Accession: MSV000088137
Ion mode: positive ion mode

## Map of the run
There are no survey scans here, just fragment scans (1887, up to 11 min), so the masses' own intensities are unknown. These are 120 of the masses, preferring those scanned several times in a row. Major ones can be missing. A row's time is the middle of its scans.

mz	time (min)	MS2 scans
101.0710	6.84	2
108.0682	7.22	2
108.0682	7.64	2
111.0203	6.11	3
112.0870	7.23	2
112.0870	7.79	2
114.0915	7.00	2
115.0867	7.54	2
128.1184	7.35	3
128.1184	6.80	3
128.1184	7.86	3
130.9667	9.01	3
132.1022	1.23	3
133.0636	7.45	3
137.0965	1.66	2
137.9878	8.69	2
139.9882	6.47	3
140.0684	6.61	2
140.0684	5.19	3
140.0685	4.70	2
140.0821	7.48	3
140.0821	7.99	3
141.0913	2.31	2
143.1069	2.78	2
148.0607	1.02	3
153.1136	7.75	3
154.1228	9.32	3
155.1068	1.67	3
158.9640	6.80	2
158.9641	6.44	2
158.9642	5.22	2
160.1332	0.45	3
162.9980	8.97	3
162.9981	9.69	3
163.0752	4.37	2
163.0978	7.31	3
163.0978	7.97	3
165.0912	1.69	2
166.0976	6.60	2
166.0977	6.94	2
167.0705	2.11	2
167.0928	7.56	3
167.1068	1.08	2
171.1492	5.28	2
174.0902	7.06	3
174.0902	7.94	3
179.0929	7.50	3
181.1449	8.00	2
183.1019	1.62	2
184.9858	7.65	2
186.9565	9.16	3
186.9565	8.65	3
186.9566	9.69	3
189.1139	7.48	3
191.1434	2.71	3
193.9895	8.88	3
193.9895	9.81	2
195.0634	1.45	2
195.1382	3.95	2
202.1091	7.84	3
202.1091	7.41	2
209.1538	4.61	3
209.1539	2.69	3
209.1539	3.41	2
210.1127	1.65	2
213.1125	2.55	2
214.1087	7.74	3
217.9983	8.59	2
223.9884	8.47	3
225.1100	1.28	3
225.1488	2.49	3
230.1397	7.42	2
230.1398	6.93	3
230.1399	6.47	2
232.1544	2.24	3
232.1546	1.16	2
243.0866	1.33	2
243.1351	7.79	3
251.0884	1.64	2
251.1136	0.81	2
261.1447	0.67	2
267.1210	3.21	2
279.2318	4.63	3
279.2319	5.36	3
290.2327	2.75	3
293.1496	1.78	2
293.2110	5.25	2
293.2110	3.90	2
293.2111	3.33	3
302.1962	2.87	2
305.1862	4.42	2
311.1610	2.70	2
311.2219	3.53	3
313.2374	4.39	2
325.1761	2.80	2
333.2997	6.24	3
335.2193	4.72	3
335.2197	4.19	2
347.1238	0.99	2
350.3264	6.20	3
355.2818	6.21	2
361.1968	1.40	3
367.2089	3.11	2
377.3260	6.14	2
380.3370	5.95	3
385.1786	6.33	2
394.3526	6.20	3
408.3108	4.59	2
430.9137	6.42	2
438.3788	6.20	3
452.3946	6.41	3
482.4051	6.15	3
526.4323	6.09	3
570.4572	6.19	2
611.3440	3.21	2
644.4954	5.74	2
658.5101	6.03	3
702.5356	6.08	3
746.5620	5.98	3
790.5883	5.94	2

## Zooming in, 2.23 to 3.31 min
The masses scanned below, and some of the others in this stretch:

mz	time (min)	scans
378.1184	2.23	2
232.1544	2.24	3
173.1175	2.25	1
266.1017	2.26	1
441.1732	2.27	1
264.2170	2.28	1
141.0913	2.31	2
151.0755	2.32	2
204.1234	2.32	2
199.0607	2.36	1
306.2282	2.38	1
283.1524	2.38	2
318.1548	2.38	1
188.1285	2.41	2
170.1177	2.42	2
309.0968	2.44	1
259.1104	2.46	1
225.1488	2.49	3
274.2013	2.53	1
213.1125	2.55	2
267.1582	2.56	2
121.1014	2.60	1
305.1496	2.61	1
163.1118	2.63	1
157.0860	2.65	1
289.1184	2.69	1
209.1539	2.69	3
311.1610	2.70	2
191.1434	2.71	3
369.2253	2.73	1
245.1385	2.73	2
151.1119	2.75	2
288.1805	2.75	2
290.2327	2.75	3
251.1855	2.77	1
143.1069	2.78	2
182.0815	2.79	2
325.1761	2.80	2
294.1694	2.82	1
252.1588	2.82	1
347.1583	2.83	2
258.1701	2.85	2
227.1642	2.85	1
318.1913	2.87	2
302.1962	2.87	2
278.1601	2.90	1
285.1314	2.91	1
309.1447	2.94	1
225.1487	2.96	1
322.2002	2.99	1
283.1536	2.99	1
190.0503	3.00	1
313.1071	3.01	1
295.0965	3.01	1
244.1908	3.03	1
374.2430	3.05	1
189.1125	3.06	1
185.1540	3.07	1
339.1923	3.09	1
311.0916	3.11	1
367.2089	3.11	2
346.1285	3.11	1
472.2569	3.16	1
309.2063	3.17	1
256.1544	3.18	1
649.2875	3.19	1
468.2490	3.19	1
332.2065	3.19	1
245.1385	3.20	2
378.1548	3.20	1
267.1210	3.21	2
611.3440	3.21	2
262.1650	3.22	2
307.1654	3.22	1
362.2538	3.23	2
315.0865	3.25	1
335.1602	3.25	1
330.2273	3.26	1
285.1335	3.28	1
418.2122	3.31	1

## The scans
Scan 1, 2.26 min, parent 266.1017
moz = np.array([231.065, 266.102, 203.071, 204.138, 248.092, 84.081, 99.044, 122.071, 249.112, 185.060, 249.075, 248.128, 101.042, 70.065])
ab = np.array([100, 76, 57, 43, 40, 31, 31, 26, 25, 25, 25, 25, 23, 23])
Best ion formula, uncertain: C13H16NO5+. Confidence 0.81.
Peak assignments: 70.065 = C4H8N+; 84.081 = C5H10N+; 99.044 = C5H7O2+; 185.060 = C12H9O2+; 203.071 = C12H11O3+; 231.065 = C13H11O4+; 248.092 = C13H14NO4+; 266.102 = C13H16NO5+ (precursor)

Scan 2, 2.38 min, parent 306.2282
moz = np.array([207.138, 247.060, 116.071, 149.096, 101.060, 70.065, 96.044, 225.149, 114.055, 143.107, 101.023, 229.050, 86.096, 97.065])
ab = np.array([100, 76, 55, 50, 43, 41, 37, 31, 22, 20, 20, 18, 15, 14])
Best ion formula, uncertain: C15H32NO5+. This scan alone may not settle the call. Confidence 0.71.
Peak assignments: 70.065 = C4H8N+; 86.096 = C5H12N+; 96.044 = C5H6NO+; 97.065 = C6H9O+; 101.023 = C4H5O3+; 101.060 = C5H9O2+; 114.055 = C5H8NO2+; 116.071 = C5H10NO2+; 143.107 = C8H15O2+; 149.096 = C10H13O+; 207.138 = C13H19O2+; 225.149 = C13H21O3+

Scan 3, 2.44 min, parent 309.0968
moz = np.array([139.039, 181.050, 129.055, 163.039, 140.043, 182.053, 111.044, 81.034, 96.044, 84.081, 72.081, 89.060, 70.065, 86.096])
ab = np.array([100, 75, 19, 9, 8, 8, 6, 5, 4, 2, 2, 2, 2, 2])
Best ion formula, uncertain: C15H17O7+. Confidence 0.88.
Peak assignments: 81.034 = C5H5O+; 111.044 = C6H7O2+; 129.055 = C6H9O3+; 139.039 = C7H7O3+; 163.039 = C9H7O3+; 181.050 = C9H9O4+

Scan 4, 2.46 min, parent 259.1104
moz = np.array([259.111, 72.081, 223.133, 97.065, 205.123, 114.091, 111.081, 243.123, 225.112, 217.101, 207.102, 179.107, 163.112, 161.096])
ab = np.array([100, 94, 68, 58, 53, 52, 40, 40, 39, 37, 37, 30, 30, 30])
Mass differences fit HCl to 223.133, C2H2O to 217.101. Small ions: 163.112 C11H15O+, 114.091 C6H12NO+, 111.081 C7H11O+, 97.065 C6H9O+, 72.081 C4H10N+. Formula: undetermined. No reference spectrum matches.

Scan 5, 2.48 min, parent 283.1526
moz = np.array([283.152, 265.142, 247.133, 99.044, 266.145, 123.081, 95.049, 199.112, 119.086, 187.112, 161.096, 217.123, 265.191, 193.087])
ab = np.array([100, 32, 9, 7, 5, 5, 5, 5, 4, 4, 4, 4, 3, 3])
Mass differences fit H2O to 265.142, 2 H2O to 247.133. Small ions: 123.081 C8H11O+, 119.086 C9H11+, 99.044 C5H7O2+, 95.049 C6H7O+. Formula: undetermined. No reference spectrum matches.

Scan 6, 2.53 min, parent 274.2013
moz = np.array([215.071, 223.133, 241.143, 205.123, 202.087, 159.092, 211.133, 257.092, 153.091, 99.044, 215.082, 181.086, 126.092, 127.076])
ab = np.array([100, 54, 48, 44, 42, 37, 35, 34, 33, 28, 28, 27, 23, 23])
The ion is C14H28NO4+. This scan alone may not settle the call. Some main peaks are unassigned, so the spectrum may be mixed.

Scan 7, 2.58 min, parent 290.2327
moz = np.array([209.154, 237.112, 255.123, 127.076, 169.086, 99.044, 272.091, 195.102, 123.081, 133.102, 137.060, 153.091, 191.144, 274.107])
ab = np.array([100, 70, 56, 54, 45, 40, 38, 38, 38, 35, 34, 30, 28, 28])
Best ion formula, uncertain: C15H32NO4+. This scan alone may not settle the call. Confidence 0.73.
Peak assignments: 99.044 = C5H7O2+; 123.081 = C8H11O+; 127.076 = C7H11O2+; 133.102 = C10H13+; 137.060 = C8H9O2+; 153.091 = C9H13O2+; 191.144 = C13H19O+; 209.154 = C13H21O2+

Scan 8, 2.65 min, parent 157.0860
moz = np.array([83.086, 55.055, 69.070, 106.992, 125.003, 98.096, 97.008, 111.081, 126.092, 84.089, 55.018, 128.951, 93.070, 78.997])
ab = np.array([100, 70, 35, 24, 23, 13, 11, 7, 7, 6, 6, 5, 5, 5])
The ion is C8H13O3+. May be an in-source fragment. Confidence 1.00.
Peak assignments: 55.018 = C3H3O+; 55.055 = C4H7+; 69.070 = C5H9+; 83.086 = C6H11+; 93.070 = C7H9+; 111.081 = C7H11O+

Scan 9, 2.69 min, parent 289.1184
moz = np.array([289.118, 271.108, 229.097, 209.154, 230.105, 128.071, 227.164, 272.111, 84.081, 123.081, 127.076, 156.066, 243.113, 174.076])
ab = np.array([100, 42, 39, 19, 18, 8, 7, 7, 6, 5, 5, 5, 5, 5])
Likely formula C15H16N2O4 ([M+H]+, ion C15H17N2O4+). Confidence 0.91.
Peak assignments: 84.081 = C5H10N+; 123.081 = C8H11O+; 127.076 = C7H11O2+; 128.071 = C6H10NO2+; 156.066 = C7H10NO3+; 174.076 = C7H12NO4+; 229.097 = C13H13N2O2+; 230.105 = C13H14N2O2+•; 243.113 = C14H15N2O2+; 271.108 = C15H15N2O3+; 289.118 = C15H17N2O4+ (precursor)

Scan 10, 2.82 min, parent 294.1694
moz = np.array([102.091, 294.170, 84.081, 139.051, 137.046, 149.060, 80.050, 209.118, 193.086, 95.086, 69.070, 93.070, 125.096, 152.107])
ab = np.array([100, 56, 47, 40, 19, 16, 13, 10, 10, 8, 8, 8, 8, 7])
The ion is C16H24NO4+. Confidence 0.99.
Peak assignments: 69.070 = C5H9+; 80.050 = C5H6N+; 84.081 = C5H10N+; 93.070 = C7H9+; 95.086 = C7H11+; 102.091 = C5H12NO+; 125.096 = C8H13O+; 149.060 = C9H9O2+; 152.107 = C9H14NO+; 193.086 = C11H13O3+; 209.118 = C12H17O3+; 294.170 = C16H24NO4+ (precursor)

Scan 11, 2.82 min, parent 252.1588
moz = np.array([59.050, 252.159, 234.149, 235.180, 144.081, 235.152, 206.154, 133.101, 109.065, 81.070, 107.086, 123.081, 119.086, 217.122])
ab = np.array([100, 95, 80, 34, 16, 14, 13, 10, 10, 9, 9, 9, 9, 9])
Best ion formula, uncertain: C14H22NO3+. Confidence 0.79.
Peak assignments: 59.050 = C3H7O+; 81.070 = C6H9+; 107.086 = C8H11+; 109.065 = C7H9O+; 119.086 = C9H11+; 123.081 = C8H11O+; 133.101 = C10H13+; 206.154 = C13H20NO+; 217.122 = C14H17O2+; 234.149 = C14H20NO2+; 252.159 = C14H22NO3+ (precursor)

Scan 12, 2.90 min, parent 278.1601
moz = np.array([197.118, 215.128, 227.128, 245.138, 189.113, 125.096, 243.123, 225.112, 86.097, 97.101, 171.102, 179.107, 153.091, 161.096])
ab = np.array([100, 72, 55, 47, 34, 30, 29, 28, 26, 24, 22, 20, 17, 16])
The ion is C12H24NO6+. Confidence 0.97.
Peak assignments: 97.101 = C7H13+; 125.096 = C8H13O+; 153.091 = C9H13O2+; 161.096 = C11H13O+; 171.102 = C9H15O3+; 179.107 = C11H15O2+; 189.113 = C9H17O4+; 197.118 = C11H17O3+; 215.128 = C11H19O4+; 225.112 = C12H17O4+; 243.123 = C12H19O5+

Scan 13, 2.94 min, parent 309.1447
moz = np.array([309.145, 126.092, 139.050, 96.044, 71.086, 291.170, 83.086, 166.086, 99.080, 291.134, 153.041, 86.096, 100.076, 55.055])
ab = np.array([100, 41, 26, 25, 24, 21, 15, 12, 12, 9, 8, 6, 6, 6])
Best ion formula, uncertain: C15H21N2O5+. Confidence 0.56.
Peak assignments: 55.055 = C4H7+; 71.086 = C5H11+; 83.086 = C6H11+; 86.096 = C5H12N+; 96.044 = C5H6NO+; 99.080 = C6H11O+; 100.076 = C5H10NO+; 126.092 = C7H12NO+; 139.050 = C6H7N2O2+; 166.086 = C9H12NO2+; 291.134 = C15H19N2O4+; 309.145 = C15H21N2O5+ (precursor)

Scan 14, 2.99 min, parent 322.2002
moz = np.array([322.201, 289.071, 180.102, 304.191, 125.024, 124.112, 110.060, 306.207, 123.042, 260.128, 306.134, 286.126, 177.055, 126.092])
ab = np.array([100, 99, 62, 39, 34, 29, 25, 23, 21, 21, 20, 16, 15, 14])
Best ion formula, uncertain: C18H28NO4+. This scan alone may not settle the call. Confidence 0.83.
Peak assignments: 110.060 = C6H8NO+; 124.112 = C8H14N+; 125.024 = C6H5O3+; 126.092 = C7H12NO+; 177.055 = C10H9O3+; 180.102 = C10H14NO2+; 260.128 = C15H18NO3+; 304.191 = C18H26NO3+; 322.201 = C18H28NO4+ (precursor)

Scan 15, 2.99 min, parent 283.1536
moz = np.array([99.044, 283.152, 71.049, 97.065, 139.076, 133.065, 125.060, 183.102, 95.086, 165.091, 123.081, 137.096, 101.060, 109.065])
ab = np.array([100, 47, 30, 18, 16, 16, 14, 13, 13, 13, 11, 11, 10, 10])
The ion is C15H23O5+. Confidence 0.99.
Peak assignments: 71.049 = C4H7O+; 95.086 = C7H11+; 97.065 = C6H9O+; 99.044 = C5H7O2+; 101.060 = C5H9O2+; 109.065 = C7H9O+; 123.081 = C8H11O+; 125.060 = C7H9O2+; 133.065 = C9H9O+; 137.096 = C9H13O+; 139.076 = C8H11O2+; 165.091 = C10H13O2+; 183.102 = C10H15O3+; 283.152 = C15H23O5+ (precursor)

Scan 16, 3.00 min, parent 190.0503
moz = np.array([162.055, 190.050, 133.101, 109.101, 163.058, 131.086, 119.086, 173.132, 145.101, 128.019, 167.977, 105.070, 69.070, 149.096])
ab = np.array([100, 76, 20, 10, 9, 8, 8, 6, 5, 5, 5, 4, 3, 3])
Likely formula C10H7NO3 ([M+H]+, ion C10H8NO3+). Confidence 0.90.
Peak assignments: 162.055 = C9H8NO2+; 190.050 = C10H8NO3+ (precursor)
Ranked candidates for C10H7NO3 [M+H]+: 0.26 Kynurenic acid, O=C(O)c1cc(=O)c2ccccc2[nH]1; 0.03 8-hydroxy-2-quinolinecarboxylic acid, O=C(O)c1ccc2cccc(O)c2n1; 0.71 none of these

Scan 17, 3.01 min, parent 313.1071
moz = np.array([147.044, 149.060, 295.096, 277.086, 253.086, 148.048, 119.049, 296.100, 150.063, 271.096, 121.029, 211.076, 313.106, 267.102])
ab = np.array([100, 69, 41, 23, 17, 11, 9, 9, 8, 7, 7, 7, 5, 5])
The ion is C18H17O5+. Confidence 1.00.
Peak assignments: 119.049 = C8H7O+; 121.029 = C7H5O2+; 147.044 = C9H7O2+; 149.060 = C9H9O2+; 211.076 = C14H11O2+; 253.086 = C16H13O3+; 267.102 = C17H15O3+; 271.096 = C16H15O4+; 277.086 = C18H13O3+; 295.096 = C18H15O4+; 313.106 = C18H17O5+ (precursor)

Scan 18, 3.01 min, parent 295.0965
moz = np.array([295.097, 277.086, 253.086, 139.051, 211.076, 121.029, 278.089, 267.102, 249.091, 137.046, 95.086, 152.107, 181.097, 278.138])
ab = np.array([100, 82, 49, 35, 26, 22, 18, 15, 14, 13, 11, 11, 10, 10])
Mass differences fit H2O to 277.086, CO to 267.102, C2H2O to 253.086, CH2O2 to 249.091. Small ions: 152.107 C9H14NO+, 139.051 C6H7N2O2+, 95.086 C7H11+. Formula candidates: C13H16ClN4O2+, score 0.14. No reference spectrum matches.

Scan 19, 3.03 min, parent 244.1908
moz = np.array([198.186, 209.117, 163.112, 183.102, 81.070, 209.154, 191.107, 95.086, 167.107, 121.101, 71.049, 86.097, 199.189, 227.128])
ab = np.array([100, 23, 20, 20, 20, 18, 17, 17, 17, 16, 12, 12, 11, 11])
Likely formula C13H25NO3 ([M+H]+, ion C13H26NO3+). Confidence 0.84.
Peak assignments: 71.049 = C4H7O+; 81.070 = C6H9+; 86.097 = C5H12N+; 95.086 = C7H11+; 121.101 = C9H13+; 163.112 = C11H15O+; 167.107 = C10H15O2+; 198.186 = C12H24NO+; 209.154 = C13H21O2+

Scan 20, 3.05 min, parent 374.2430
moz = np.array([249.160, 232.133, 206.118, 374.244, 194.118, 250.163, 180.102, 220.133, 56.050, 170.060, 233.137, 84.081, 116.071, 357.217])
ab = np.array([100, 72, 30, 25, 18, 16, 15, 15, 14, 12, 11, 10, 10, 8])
Likely formula C21H31N3O3 ([M+H]+, ion C21H32N3O3+). Confidence 0.83.
Peak assignments: 56.050 = C3H6N+; 84.081 = C5H10N+; 116.071 = C5H10NO2+; 170.060 = C11H8NO+; 180.102 = C10H14NO2+; 194.118 = C11H16NO2+; 206.118 = C12H16NO2+; 220.133 = C13H18NO2+; 232.133 = C14H18NO2+; 249.160 = C14H21N2O2+; 357.217 = C21H29N2O3+; 374.244 = C21H32N3O3+ (precursor)

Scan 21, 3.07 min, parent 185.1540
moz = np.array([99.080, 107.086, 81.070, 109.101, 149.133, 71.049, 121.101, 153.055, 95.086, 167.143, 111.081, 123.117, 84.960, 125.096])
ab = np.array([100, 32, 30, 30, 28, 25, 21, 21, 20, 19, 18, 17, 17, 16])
Likely formula C11H20O2 ([M+H]+, ion C11H21O2+). Confidence 0.95.
Peak assignments: 71.049 = C4H7O+; 81.070 = C6H9+; 95.086 = C7H11+; 99.080 = C6H11O+; 107.086 = C8H11+; 109.101 = C8H13+; 111.081 = C7H11O+; 121.101 = C9H13+; 123.117 = C9H15+; 125.096 = C8H13O+; 149.133 = C11H17+; 167.143 = C11H19O+

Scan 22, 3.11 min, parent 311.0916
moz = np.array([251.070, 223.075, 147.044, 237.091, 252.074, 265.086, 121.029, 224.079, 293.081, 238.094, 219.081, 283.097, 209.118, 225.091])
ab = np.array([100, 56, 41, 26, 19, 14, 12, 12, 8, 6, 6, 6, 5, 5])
The ion is C18H15O5+. Confidence 0.99.
Peak assignments: 121.029 = C7H5O2+; 147.044 = C9H7O2+; 219.081 = C16H11O+; 223.075 = C15H11O2+; 225.091 = C15H13O2+; 237.091 = C16H13O2+; 251.070 = C16H11O3+; 265.086 = C17H13O3+; 283.097 = C17H15O4+; 293.081 = C18H13O4+

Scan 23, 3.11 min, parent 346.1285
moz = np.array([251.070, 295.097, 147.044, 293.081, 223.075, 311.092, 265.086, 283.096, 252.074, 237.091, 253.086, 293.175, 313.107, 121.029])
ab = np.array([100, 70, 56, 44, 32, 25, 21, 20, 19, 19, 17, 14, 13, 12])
The ion is C18H20NO6+. Confidence 0.99.
Peak assignments: 121.029 = C7H5O2+; 147.044 = C9H7O2+; 223.075 = C15H11O2+; 237.091 = C16H13O2+; 251.070 = C16H11O3+; 253.086 = C16H13O3+; 265.086 = C17H13O3+; 283.096 = C17H15O4+; 293.081 = C18H13O4+; 311.092 = C18H15O5+

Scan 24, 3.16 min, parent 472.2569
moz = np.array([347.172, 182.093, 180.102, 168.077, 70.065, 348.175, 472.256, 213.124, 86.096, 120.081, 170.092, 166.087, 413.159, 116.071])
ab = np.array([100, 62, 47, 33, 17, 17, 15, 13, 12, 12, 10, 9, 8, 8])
Small ions: 170.092 C7H12N3O2+, 168.077 C7H10N3O2+, 120.081 C8H10N+, 116.071 C5H10NO2+, 86.096 C5H12N+, 70.065 C4H8N+. Formula: undetermined. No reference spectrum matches.

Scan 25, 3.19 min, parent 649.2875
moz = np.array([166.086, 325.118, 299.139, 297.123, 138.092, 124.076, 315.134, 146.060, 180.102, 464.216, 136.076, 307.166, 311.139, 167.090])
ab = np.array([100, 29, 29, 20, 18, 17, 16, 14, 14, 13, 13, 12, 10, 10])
Likely formula C34H40N4O9 ([M+H]+, ion C34H41N4O9+). Confidence 0.84. Likely class: Tetrapyrroles and derivatives.
Peak assignments: 124.076 = C7H10NO+; 136.076 = C8H10NO+; 138.092 = C8H12NO+; 146.060 = C9H8NO+; 166.086 = C9H12NO2+; 180.102 = C10H14NO2+; 297.123 = C17H17N2O3+; 299.139 = C17H19N2O3+; 307.166 = C16H23N2O4+; 311.139 = C18H19N2O3+; 315.134 = C17H19N2O4+; 325.118 = C18H17N2O4+; 464.216 = C23H32N2O8+•
Ranked candidates for C34H40N4O9 [M+H]+: 0.17 CC1=C(CCO)C(=O)NC1Cc1[nH]c(C2c3[nH]c(Cc4[nH]c(C=O)c(C)c4CCO)c(C)c3C(=O)C2C(=O)O)c(CCC(=O)O)c1C (in silico); 0.83 none of these

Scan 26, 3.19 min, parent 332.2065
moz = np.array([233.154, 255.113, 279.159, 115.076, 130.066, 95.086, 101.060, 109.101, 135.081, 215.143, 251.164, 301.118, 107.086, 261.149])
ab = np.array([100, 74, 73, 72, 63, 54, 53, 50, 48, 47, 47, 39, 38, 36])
Small ions: 135.081 C9H11O+, 130.066 C9H8N+, 115.076 C6H11O2+, 109.101 C8H13+, 107.086 C8H11+, 101.060 C5H9O2+, 95.086 C7H11+. Formula: undetermined. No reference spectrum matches.

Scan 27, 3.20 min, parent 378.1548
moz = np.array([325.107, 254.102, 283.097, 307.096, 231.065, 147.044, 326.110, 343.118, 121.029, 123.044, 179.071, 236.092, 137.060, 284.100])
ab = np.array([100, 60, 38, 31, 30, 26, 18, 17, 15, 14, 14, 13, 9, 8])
The ion is C19H24NO7+. Confidence 0.98.
Peak assignments: 121.029 = C7H5O2+; 123.044 = C7H7O2+; 137.060 = C8H9O2+; 147.044 = C9H7O2+; 179.071 = C10H11O3+; 231.065 = C13H11O4+; 236.092 = C12H14NO4+; 254.102 = C12H16NO5+; 283.097 = C17H15O4+; 307.096 = C19H15O4+; 325.107 = C19H17O5+; 343.118 = C19H19O6+

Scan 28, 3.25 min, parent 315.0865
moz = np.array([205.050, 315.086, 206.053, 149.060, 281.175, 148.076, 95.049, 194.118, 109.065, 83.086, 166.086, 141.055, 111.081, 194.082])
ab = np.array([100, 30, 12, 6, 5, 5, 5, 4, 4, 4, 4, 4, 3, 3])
Likely formula C17H14O6 ([M+H]+, ion C17H15O6+). Confidence 0.93.
Peak assignments: 95.049 = C6H7O+; 109.065 = C7H9O+; 149.060 = C9H9O2+; 205.050 = C11H9O4+; 315.086 = C17H15O6+ (precursor)

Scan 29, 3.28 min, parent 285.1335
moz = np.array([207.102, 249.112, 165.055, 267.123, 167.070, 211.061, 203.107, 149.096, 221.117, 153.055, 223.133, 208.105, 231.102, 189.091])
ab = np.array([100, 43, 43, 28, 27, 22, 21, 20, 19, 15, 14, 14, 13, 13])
Likely formula C14H20O6 ([M+H]+, ion C14H21O6+). Confidence 0.97.
Peak assignments: 149.096 = C10H13O+; 153.055 = C8H9O3+; 165.055 = C9H9O3+; 167.070 = C9H11O3+; 189.091 = C12H13O2+; 203.107 = C13H15O2+; 207.102 = C12H15O3+; 211.061 = C10H11O5+; 221.117 = C13H17O3+; 223.133 = C13H19O3+; 231.102 = C14H15O3+; 249.112 = C14H17O4+; 267.123 = C14H19O5+
Ranked candidates for C14H20O6 [M+H]+: 0.21 Cc1c(CCCC(C)O)oc(CCC(=O)O)c1C(=O)O; 0.79 none of these

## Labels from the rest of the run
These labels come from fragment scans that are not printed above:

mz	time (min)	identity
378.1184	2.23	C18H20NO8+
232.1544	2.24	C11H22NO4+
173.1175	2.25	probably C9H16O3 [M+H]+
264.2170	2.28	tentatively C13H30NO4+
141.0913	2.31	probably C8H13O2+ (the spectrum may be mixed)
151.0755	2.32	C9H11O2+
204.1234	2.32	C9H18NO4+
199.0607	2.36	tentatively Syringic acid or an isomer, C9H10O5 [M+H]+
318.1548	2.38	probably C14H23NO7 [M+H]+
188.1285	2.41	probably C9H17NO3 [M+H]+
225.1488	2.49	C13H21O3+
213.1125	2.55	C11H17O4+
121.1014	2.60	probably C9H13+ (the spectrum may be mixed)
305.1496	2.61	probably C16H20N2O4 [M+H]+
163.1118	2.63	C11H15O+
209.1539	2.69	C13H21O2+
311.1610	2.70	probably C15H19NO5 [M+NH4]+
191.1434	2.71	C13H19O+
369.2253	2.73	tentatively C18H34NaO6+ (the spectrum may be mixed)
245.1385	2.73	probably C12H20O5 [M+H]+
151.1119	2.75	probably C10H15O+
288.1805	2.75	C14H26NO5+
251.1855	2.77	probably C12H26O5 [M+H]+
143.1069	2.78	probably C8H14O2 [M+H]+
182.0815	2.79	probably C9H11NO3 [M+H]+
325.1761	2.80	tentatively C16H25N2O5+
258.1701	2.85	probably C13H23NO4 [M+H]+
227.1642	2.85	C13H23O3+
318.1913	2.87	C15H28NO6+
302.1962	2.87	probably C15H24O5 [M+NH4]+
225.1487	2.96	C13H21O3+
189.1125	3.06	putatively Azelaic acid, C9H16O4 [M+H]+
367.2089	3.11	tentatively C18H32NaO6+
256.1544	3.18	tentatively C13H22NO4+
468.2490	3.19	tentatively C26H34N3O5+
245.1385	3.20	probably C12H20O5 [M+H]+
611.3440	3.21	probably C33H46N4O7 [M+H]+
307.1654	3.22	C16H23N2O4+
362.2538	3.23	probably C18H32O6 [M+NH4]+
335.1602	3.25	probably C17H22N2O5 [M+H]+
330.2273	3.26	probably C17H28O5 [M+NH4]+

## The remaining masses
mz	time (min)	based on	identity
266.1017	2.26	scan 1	tentatively C13H16NO5+
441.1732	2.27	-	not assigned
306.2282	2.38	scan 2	tentatively C15H32NO5+
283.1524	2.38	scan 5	not assigned
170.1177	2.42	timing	probably [M+H-H2O]+ of the molecule that gives 188.1285 (C9H17NO3)
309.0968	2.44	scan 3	tentatively C15H17O7+
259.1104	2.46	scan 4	not assigned
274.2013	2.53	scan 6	probably C14H28NO4+ (the spectrum may be mixed)
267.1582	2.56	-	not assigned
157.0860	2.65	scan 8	C8H13O3+
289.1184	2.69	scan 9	probably C15H16N2O4 [M+H]+
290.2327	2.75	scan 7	tentatively C15H32NO4+
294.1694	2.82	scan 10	C16H24NO4+
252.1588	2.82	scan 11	tentatively C14H22NO3+
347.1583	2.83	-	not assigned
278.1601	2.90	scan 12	C12H24NO6+
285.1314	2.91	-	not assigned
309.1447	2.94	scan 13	tentatively C15H21N2O5+
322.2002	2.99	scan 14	tentatively C18H28NO4+
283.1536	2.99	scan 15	C15H23O5+
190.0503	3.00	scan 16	probably C10H7NO3 [M+H]+
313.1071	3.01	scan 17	C18H17O5+
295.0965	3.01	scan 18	not assigned
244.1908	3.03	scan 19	probably C13H25NO3 [M+H]+
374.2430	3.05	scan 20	probably C21H31N3O3 [M+H]+
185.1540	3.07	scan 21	probably C11H20O2 [M+H]+
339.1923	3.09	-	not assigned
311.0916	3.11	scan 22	C18H15O5+
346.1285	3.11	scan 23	C18H20NO6+
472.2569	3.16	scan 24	not assigned
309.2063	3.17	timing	probably [M+H-2H2O]+ of the molecule that gives 362.2538 (C18H32O6)
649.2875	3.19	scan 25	probably C34H40N4O9 [M+H]+
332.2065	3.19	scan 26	not assigned
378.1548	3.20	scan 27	C19H24NO7+
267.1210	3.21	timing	probably [M+Na]+ of the molecule that gives 245.1385 (C12H20O5)
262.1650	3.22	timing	probably [M+NH4]+ of the molecule that gives 245.1385 (C12H20O5)
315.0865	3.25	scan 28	probably C17H14O6 [M+H]+
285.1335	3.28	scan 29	probably C14H20O6 [M+H]+
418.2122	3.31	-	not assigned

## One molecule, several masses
- At 2.41 min, 2 masses probably come from one molecule, C9H17NO3: 188.1285 [M+H]+ and 170.1177 [M+H-H2O]+.
- At 3.20 min, 3 masses probably come from one molecule, C12H20O5: 245.1385 [M+H]+, 267.1210 [M+Na]+ and 262.1650 [M+NH4]+.
- At 3.23 min, 2 masses probably come from one molecule, C18H32O6: 362.2538 [M+NH4]+ and 309.2063 [M+H-2H2O]+.